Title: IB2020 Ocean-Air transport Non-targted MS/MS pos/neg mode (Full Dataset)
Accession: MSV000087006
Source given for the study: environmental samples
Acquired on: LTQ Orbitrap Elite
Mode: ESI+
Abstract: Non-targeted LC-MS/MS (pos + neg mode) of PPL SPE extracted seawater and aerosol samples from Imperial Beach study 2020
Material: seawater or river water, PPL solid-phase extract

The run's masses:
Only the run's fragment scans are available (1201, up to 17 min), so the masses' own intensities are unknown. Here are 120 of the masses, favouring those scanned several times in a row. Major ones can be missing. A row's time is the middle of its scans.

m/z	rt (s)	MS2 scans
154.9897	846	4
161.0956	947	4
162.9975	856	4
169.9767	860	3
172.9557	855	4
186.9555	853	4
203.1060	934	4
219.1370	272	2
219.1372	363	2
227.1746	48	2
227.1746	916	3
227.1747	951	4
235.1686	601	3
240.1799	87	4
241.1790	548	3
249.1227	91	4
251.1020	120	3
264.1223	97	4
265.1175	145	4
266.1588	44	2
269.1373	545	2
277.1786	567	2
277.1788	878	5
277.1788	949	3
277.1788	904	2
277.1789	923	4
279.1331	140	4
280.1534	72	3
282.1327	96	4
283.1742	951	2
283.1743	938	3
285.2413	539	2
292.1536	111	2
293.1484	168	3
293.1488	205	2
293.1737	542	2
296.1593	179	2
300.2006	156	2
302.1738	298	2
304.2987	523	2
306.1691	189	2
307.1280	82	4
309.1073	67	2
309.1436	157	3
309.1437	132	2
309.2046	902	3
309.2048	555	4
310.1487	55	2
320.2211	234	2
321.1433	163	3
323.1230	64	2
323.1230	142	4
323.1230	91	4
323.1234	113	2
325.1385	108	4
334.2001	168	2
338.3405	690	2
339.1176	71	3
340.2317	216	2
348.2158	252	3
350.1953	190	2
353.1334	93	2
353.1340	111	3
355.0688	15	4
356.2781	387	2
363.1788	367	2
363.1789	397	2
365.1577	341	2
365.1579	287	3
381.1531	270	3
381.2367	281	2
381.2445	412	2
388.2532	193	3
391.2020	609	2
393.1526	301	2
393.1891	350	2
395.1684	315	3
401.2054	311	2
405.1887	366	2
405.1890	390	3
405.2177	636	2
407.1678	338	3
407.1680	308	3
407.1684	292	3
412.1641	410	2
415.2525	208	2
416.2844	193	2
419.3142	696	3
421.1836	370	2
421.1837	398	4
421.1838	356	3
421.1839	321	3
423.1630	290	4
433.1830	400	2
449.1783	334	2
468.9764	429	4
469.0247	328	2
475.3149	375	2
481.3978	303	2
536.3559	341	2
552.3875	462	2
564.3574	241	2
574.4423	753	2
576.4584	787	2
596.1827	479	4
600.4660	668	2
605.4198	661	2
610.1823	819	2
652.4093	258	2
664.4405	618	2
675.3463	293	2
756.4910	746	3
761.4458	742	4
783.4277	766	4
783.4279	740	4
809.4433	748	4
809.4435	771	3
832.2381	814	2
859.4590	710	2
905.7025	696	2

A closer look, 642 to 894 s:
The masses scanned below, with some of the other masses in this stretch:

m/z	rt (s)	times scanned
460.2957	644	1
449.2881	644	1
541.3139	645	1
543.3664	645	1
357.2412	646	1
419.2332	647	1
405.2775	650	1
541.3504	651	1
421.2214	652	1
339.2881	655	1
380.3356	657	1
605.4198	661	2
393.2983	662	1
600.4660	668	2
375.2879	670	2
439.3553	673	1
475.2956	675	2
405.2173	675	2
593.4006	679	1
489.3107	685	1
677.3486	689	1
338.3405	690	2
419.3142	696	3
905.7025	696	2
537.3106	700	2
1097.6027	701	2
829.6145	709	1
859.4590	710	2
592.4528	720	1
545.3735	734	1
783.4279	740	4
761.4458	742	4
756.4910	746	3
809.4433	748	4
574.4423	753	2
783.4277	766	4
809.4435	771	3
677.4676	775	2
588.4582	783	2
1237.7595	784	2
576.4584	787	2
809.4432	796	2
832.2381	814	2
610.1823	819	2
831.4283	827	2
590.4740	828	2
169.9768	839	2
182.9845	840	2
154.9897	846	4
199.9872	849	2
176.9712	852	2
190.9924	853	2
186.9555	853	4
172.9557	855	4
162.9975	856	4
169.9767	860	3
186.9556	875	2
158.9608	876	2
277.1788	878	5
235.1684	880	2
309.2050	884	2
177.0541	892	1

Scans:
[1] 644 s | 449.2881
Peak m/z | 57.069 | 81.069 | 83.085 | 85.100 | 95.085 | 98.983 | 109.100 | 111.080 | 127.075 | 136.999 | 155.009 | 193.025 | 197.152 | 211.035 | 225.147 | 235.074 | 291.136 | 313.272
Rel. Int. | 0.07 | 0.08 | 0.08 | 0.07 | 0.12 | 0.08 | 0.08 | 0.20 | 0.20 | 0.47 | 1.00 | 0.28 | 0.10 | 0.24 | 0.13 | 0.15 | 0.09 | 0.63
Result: Ion formula probably C26H41O6+. This scan alone may not settle the call.

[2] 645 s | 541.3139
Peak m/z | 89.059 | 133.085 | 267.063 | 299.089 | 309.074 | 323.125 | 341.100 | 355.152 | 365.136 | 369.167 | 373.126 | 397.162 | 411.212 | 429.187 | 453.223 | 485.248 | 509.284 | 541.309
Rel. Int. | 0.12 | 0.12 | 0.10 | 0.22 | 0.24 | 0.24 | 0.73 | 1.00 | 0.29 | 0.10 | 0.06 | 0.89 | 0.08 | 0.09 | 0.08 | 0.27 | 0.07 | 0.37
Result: Likely formula C32H44O7 ([M+H]+, ion C32H45O7+). Confidence 0.85.
Annotated peaks: 541.309: precursor | 453.223: C27H33O6+ loss of C5H12O | 429.187: C24H29O7+ | 411.212: C25H31O5+ | 397.162: C23H25O6+ | 373.126: C20H21O7+ | 369.167: C22H25O5+ | 355.152: C21H23O5+ | 341.100: C19H17O6+ | 323.125: C20H19O4+ | 299.089: C17H15O5+ | 267.063: C16H11O4+

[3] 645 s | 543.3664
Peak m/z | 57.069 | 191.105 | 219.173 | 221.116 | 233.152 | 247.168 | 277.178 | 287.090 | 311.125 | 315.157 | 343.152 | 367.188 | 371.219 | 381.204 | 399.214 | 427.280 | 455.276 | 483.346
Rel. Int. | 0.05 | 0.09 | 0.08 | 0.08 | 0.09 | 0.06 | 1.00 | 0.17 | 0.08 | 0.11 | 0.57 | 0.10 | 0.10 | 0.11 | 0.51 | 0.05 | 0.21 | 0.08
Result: Ion formula probably C33H51O6+. Confidence 0.84.
Possible structures for C33H50O6 [M+H]+ (probability): CCCCCCCCOc1ccccc1OCCOCCOc1c(C=O)cccc1OCCCCCCCC 10% | none of these 90%
Annotated peaks: 455.276: C28H39O5+ loss of C5H12O | 427.280: C27H39O4+ | 399.214: C24H31O5+ | 371.219: C23H31O4+ | 343.152: C20H23O5+ | 315.157: C19H23O4+ | 287.090: C16H15O5+ | 277.178: C17H25O3+ | 247.168: C16H23O2+ | 233.152: C15H21O2+ | 221.116: C13H17O3+ | 219.173: C15H23O+ | 191.105: C12H15O2+ | 57.069: C4H9+

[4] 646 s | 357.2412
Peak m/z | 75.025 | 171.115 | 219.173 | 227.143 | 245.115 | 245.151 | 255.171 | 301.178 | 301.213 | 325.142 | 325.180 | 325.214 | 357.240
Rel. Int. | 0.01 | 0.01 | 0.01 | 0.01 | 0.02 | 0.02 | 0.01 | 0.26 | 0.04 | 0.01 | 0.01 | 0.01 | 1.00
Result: Composition C23H33O3+; not identified further. Confidence 0.94.
Possible structures for C23H32O3 [M+H]+ (probability): CC1(C)CC(=O)C(=Cc2cc(C(C)(C)C)c(O)c(C(C)(C)C)c2)C(=O)C1 31% | CC(C)(C)c1cc(CCCc2cc(O)cc(O)c2)cc(C(C)(C)C)c1O 5% | none of these 64%
Annotated peaks: 357.240: precursor | 301.178: C19H25O3+ loss of C4H8 | 245.151: C16H21O2+ | 245.115: C15H17O3+ | 219.173: C15H23O+

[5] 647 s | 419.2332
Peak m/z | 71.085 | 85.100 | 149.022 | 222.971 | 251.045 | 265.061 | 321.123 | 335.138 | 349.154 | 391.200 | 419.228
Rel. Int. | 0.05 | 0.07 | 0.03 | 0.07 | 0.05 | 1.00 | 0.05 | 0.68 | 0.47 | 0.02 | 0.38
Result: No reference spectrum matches. Tentative formulas, best first: C24H36O4P+ 0.82. The first would be C24H35O4P as [M+H]+. Assuming C24H36O4P+: assigned ions: 349.154 C19H26O4P+, 335.138 C18H24O4P+, 321.123 C17H22O4P+, 265.061 C13H14O4P+, 251.045 C12H12O4P+, 85.100 C6H13+, 71.085 C5H11+.

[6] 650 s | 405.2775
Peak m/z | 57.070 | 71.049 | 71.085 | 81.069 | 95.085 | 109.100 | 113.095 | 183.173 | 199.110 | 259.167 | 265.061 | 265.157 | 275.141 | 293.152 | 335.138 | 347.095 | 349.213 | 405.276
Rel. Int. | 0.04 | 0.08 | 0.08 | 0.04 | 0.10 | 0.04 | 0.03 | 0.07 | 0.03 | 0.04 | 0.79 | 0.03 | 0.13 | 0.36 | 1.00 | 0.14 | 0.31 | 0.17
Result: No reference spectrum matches. Formula: undetermined. Neutral losses: C4H8 to 349.213. Fragments with one fitting formula: 95.085 C7H11+, 71.085 C5H11+, 71.049 C4H7O+.

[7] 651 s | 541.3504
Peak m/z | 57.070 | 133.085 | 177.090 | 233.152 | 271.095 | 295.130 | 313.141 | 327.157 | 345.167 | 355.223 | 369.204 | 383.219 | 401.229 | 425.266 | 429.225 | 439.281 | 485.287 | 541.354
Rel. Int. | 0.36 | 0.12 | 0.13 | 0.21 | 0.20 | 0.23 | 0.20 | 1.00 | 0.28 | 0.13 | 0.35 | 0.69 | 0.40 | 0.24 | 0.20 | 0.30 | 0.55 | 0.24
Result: Likely formula C33H48O6 ([M+H]+, ion C33H49O6+). Confidence 0.95.
Annotated peaks: 541.354: precursor | 485.287: C29H41O6+ loss of C4H8 | 439.281: C28H39O4+ | 429.225: C25H33O6+ | 425.266: C27H37O4+ | 401.229: C24H33O5+ | 383.219: C24H31O4+ | 369.204: C23H29O4+ | 355.223: C23H31O3+ | 345.167: C20H25O5+ | 327.157: C20H23O4+ | 313.141: C19H21O4+ | 295.130: C19H19O3+ | 271.095: C16H15O4+ | 233.152: C15H21O2+ | 177.090: C11H13O2+ | 57.070: C4H9+

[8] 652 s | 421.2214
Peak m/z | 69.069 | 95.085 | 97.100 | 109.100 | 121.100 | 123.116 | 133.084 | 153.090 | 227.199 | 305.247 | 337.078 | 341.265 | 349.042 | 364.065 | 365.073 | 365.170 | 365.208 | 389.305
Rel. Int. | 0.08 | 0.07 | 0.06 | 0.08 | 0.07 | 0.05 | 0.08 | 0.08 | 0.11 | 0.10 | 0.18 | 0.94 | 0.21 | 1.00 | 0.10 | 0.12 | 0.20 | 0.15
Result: Composition C18H38NaO7S+; not identified further. This scan alone may not settle the call.

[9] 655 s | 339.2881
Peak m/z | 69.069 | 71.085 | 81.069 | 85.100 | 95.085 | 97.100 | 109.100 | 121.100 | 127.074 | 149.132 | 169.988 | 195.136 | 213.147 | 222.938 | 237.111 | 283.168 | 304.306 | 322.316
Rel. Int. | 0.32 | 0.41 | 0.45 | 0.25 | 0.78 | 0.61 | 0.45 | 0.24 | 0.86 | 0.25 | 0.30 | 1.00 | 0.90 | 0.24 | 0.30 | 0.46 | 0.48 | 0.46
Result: Composition C21H39O3+; not identified further. Confidence 0.99.
Possible structures for C21H38O3 [M+H]+ (probability): Glycidyl oleate, CCCCCCCCC=CCCCCCCCC(=O)OCC1CO1 7% | none of these 93%
Annotated peaks: 213.147: C12H21O3+ | 195.136: C12H19O2+ | 149.132: C11H17+ | 127.074: C7H11O2+ | 121.100: C9H13+ | 109.100: C8H13+ | 97.100: C7H13+ | 95.085: C7H11+ | 85.100: C6H13+ | 81.069: C6H9+ | 71.085: C5H11+ | 69.069: C5H9+

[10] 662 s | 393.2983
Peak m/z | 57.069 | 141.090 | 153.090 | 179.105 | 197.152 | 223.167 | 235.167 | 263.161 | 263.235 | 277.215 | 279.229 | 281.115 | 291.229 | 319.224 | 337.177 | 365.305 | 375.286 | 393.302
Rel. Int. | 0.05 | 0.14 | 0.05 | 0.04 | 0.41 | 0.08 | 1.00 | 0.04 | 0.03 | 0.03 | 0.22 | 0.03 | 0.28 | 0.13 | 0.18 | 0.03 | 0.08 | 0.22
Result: Composition C24H41O4+; not identified further. Confidence 0.97.
Annotated peaks: 393.302: precursor | 375.286: C24H39O3+ loss of H2O | 319.224: C20H31O3+ loss of C4H10O | 291.229: C19H31O2+ | 279.229: C18H31O2+ | 263.161: C16H23O3+ | 235.167: C15H23O2+ | 223.167: C14H23O2+ | 197.152: C12H21O2+ | 179.105: C11H15O2+ | 153.090: C9H13O2+ | 141.090: C8H13O2+ | 57.069: C4H9+

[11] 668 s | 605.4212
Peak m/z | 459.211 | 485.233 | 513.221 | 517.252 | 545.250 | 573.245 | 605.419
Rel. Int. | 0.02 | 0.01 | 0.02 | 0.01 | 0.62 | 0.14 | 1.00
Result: Composition C30H62NaO10+; not identified further. Another ion of the same compound would help confirm this.

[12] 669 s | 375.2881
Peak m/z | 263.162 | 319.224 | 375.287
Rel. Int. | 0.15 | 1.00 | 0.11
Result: Composition C24H39O3+; not identified further. Confidence 0.98.
Annotated peaks: 375.287: precursor | 319.224: C20H31O3+ loss of C4H8 | 263.162: C16H23O3+

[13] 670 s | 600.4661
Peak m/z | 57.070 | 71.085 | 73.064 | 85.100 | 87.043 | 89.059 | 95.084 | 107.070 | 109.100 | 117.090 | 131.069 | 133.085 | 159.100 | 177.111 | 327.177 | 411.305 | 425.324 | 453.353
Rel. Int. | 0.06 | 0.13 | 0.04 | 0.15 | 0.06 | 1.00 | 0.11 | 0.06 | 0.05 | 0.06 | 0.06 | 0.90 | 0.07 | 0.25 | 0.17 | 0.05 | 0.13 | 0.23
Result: C30H62O10, [M+NH4]+: Polidocanol or an isomer (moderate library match). CCCCCCCCCCCCOCCOCCOCCOCCOCCOCCOCCOCCOCCO The spectrum does not place double bonds or branches. (Organooxygen compounds).
Annotated peaks: 177.111: C8H17O4+ | 133.085: C6H13O3+ | 117.090: C6H13O2+ | 89.059: C4H9O2+ | 85.100: C6H13+ | 73.064: C4H9O+ | 71.085: C5H11+ | 57.070: C4H9+

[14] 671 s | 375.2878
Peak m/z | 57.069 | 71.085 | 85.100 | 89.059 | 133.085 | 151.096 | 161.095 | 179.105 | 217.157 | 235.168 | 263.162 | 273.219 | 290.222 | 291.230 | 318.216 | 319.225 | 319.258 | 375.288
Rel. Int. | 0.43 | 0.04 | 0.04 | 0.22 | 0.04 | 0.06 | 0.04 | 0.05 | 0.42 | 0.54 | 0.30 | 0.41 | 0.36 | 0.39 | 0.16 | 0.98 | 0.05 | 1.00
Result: Ion formula probably C24H39O3+. Confidence 0.56.
Annotated peaks: 375.288: precursor | 319.225: C20H31O3+ loss of C4H8 | 318.216: C20H30O3+• | 291.230: C19H31O2+ loss of C5H8O | 290.222: C19H30O2+• | 273.219: C19H29O+ | 263.162: C16H23O3+ | 235.168: C15H23O2+ | 217.157: C15H21O+ | 179.105: C11H15O2+ | 85.100: C6H13+ | 57.069: C4H9+

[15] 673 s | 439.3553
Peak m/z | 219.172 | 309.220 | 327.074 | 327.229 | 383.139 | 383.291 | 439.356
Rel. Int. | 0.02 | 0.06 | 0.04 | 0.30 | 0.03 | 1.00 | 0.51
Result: Composition C30H47O2+; not identified further. Confidence 0.99.
Annotated peaks: 439.356: precursor | 383.291: C26H39O2+ loss of C4H8 | 327.229: C22H31O2+ | 309.220: C22H29O+

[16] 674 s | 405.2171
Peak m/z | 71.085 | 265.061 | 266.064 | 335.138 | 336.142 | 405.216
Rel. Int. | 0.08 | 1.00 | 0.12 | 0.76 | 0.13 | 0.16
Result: Likely formula C23H33O4P ([M+H]+, ion C23H34O4P+). Confidence 0.87. Likely class: Organic phosphoric acids and derivatives.
Possible structures for C23H33O4P [M+H]+ (probability): CCC(C)(C)c1ccc(OP(=O)(OC)Oc2ccc(C(C)(C)CC)cc2)cc1 (in silico) 17% | none of these 83%
Annotated peaks: 405.216: precursor | 335.138: C18H24O4P+ loss of C5H10 | 265.061: C13H14O4P+ | 71.085: C5H11+

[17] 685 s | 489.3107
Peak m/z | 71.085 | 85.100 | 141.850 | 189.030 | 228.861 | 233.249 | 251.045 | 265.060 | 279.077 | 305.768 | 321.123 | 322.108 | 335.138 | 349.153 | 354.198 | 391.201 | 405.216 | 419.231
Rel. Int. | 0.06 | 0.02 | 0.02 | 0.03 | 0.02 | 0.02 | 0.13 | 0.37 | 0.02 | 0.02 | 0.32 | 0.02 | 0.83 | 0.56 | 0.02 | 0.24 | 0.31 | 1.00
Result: Likely formula C29H45O4P ([M+H]+, ion C29H46O4P+). Confidence 0.92. Likely class: Organic phosphoric acids and derivatives.
Annotated peaks: 419.231: C24H36O4P+ loss of C5H10 | 405.216: C23H34O4P+ loss of C6H12 | 391.201: C22H32O4P+ loss of C7H14 | 349.153: C19H26O4P+ | 335.138: C18H24O4P+ | 321.123: C17H22O4P+ | 265.060: C13H14O4P+ | 251.045: C12H12O4P+ | 71.085: C5H11+

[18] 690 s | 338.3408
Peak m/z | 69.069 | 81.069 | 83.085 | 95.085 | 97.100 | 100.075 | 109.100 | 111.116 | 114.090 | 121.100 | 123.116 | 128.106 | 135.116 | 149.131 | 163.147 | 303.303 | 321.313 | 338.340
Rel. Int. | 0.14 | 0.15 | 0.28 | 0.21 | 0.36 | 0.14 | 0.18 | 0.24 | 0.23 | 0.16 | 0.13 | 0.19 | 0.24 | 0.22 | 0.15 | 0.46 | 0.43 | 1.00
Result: [M+H]+ of FA 22:1 amide, C22H43NO; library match, given at the level the spectrum supports.
Annotated peaks: 338.340: precursor | 321.313: C22H41O+ loss of NH3 | 303.303: C22H39+ loss of H2O + NH3 | 163.147: C12H19+ | 149.131: C11H17+ | 135.116: C10H15+ | 128.106: C7H14NO+ | 123.116: C9H15+ | 121.100: C9H13+ | 114.090: C6H12NO+ | 111.116: C8H15+ | 109.100: C8H13+ | 100.075: C5H10NO+ | 97.100: C7H13+ | 95.085: C7H11+ | 83.085: C6H11+ | 81.069: C6H9+

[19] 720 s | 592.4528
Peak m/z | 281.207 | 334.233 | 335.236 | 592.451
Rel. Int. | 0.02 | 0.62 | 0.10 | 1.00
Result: Likely formula C33H63NO6 ([M+Na]+, ion C33H63NNaO6+). Confidence 0.90. Likely class: Carboxylic acids and derivatives.
Possible structures for C33H63NO6 [M+Na]+ (probability): CC(C)CCCCCCCCCCC(CC(=O)NCC(=O)O)OC(=O)CC(O)CCCCCCCCCC(C)C (in silico) 12% | COC(=O)CNC(=O)CC(CCCCCCCCCC(C)C)OC(=O)CC(O)CCCCCCCCCC(C)C (in silico) 5% | none of these 83%
Annotated peaks: 592.451: precursor | 334.233: C18H33NNaO3+

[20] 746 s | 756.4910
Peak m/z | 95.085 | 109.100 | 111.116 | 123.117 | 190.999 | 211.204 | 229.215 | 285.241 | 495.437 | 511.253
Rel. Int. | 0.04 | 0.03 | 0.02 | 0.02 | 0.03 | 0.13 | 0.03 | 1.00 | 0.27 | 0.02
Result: sulfoquinovosyldiacylglycerol; SQDG 14:0_14:0; C37H70O12S; [M+NH4]+. The spectrum gives chain length, not branching or attachment site.
Annotated peaks: 495.437: C31H59O4+ | 285.241: C17H33O3+ | 211.204: C14H27O+ | 95.085: C7H11+

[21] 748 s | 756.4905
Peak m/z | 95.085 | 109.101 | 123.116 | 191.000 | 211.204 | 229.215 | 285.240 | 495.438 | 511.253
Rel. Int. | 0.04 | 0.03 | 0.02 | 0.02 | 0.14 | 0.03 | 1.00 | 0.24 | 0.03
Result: [M+NH4]+ of SQDG 14:0_14:0, C37H70O12S (rule-based lipid annotation).
Annotated peaks: 495.438: C31H59O4+ | 285.240: C17H33O3+ | 211.204: C14H27O+ | 95.085: C7H11+

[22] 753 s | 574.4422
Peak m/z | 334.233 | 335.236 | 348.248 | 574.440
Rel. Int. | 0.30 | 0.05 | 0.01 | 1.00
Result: Likely formula C33H61NO5 ([M+Na]+, ion C33H61NNaO5+). Confidence 0.99. Likely class: Carboxylic acids and derivatives.
Possible structures for C33H61NO5 [M+Na]+ (probability): CC(C)CCCCCCCC=CCCC(=O)OC(CCCCCCCCCCC(C)C)CC(=O)NCC(=O)O 24% | 2-[8-[(Z)-pentadec-9-enoyl]oxyhexadecanoylamino]acetic acid, CCCCCC=CCCCCCCCC(=O)OC(CCCCCCCC)CCCCCCC(=O)NCC(=O)O 13% | none of these 63%
Annotated peaks: 574.440: precursor | 348.248: C19H35NNaO3+ | 334.233: C18H33NNaO3+

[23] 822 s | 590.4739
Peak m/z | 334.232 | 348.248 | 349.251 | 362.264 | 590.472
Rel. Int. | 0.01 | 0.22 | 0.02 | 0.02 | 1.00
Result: Likely formula C34H65NO5 ([M+Na]+, ion C34H65NNaO5+). Confidence 0.99. Likely class: Carboxylic acids and derivatives.
Annotated peaks: 590.472: precursor | 362.264: C20H37NNaO3+ | 348.248: C19H35NNaO3+

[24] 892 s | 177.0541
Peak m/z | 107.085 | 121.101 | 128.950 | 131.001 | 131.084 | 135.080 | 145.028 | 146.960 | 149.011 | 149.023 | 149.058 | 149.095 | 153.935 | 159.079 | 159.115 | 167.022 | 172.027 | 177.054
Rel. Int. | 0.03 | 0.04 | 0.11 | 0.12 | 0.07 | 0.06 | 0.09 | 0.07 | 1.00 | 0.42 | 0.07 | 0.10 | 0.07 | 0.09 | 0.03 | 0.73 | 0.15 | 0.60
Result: Likely calcium adduct ion: CaC5H12N3Na+. Confidence 0.52.

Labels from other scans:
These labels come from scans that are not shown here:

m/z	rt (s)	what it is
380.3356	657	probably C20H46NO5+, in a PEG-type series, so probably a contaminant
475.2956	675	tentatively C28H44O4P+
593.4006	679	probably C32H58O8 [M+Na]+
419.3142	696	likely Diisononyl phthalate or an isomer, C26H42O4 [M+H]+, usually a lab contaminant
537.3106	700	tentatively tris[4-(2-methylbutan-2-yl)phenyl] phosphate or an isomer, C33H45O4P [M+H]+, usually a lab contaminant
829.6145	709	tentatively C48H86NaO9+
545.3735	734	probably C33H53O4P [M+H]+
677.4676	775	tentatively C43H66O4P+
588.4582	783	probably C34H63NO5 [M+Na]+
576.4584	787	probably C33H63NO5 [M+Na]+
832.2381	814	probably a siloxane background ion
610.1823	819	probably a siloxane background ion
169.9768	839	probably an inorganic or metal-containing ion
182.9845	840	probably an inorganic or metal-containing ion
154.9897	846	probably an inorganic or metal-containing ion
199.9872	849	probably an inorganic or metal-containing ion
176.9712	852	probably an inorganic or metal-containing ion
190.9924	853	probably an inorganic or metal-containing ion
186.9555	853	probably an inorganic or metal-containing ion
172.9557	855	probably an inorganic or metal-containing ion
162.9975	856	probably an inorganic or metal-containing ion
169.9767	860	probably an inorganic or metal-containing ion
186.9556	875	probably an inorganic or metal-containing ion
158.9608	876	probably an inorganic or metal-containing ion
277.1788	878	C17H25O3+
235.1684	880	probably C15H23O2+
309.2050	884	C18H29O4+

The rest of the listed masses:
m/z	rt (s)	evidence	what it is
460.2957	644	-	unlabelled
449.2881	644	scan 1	tentatively C26H41O6+
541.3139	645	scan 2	probably C32H44O7 [M+H]+
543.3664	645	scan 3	tentatively C33H51O6+
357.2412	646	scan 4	C23H33O3+
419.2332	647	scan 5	unlabelled
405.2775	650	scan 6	unlabelled
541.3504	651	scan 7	probably C33H48O6 [M+H]+
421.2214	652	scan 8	probably C18H38NaO7S+
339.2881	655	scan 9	C21H39O3+
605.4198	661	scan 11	probably C30H62NaO10+
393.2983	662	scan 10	C24H41O4+
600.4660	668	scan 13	tentatively Polidocanol or an isomer, C30H62O10 [M+NH4]+, usually a lab contaminant
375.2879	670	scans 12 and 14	C24H39O3+
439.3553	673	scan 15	C30H47O2+
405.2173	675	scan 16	probably C23H33O4P [M+H]+
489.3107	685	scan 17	probably C29H45O4P [M+H]+
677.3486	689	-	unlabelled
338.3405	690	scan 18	putatively FA 22:1 amide, C22H43NO [M+H]+, usually a lab contaminant
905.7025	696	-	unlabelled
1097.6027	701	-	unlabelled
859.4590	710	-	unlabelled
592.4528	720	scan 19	probably C33H63NO6 [M+Na]+
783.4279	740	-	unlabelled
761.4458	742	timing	probably [M+Na]+ of the molecule that gives 756.4910 (SQDG 14:0_14:0)
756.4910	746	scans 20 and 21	SQDG 14:0_14:0, C37H70O12S [M+NH4]+
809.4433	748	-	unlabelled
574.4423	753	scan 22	probably C33H61NO5 [M+Na]+
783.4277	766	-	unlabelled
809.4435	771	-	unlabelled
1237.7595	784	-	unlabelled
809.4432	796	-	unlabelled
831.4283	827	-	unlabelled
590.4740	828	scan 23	probably C34H65NO5 [M+Na]+
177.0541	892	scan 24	probably a calcium adduct ion

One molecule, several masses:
- At 746 s, 2 masses probably come from one molecule, SQDG 14:0_14:0 (C37H70O12S): 756.4910 [M+NH4]+ and 761.4458 [M+Na]+.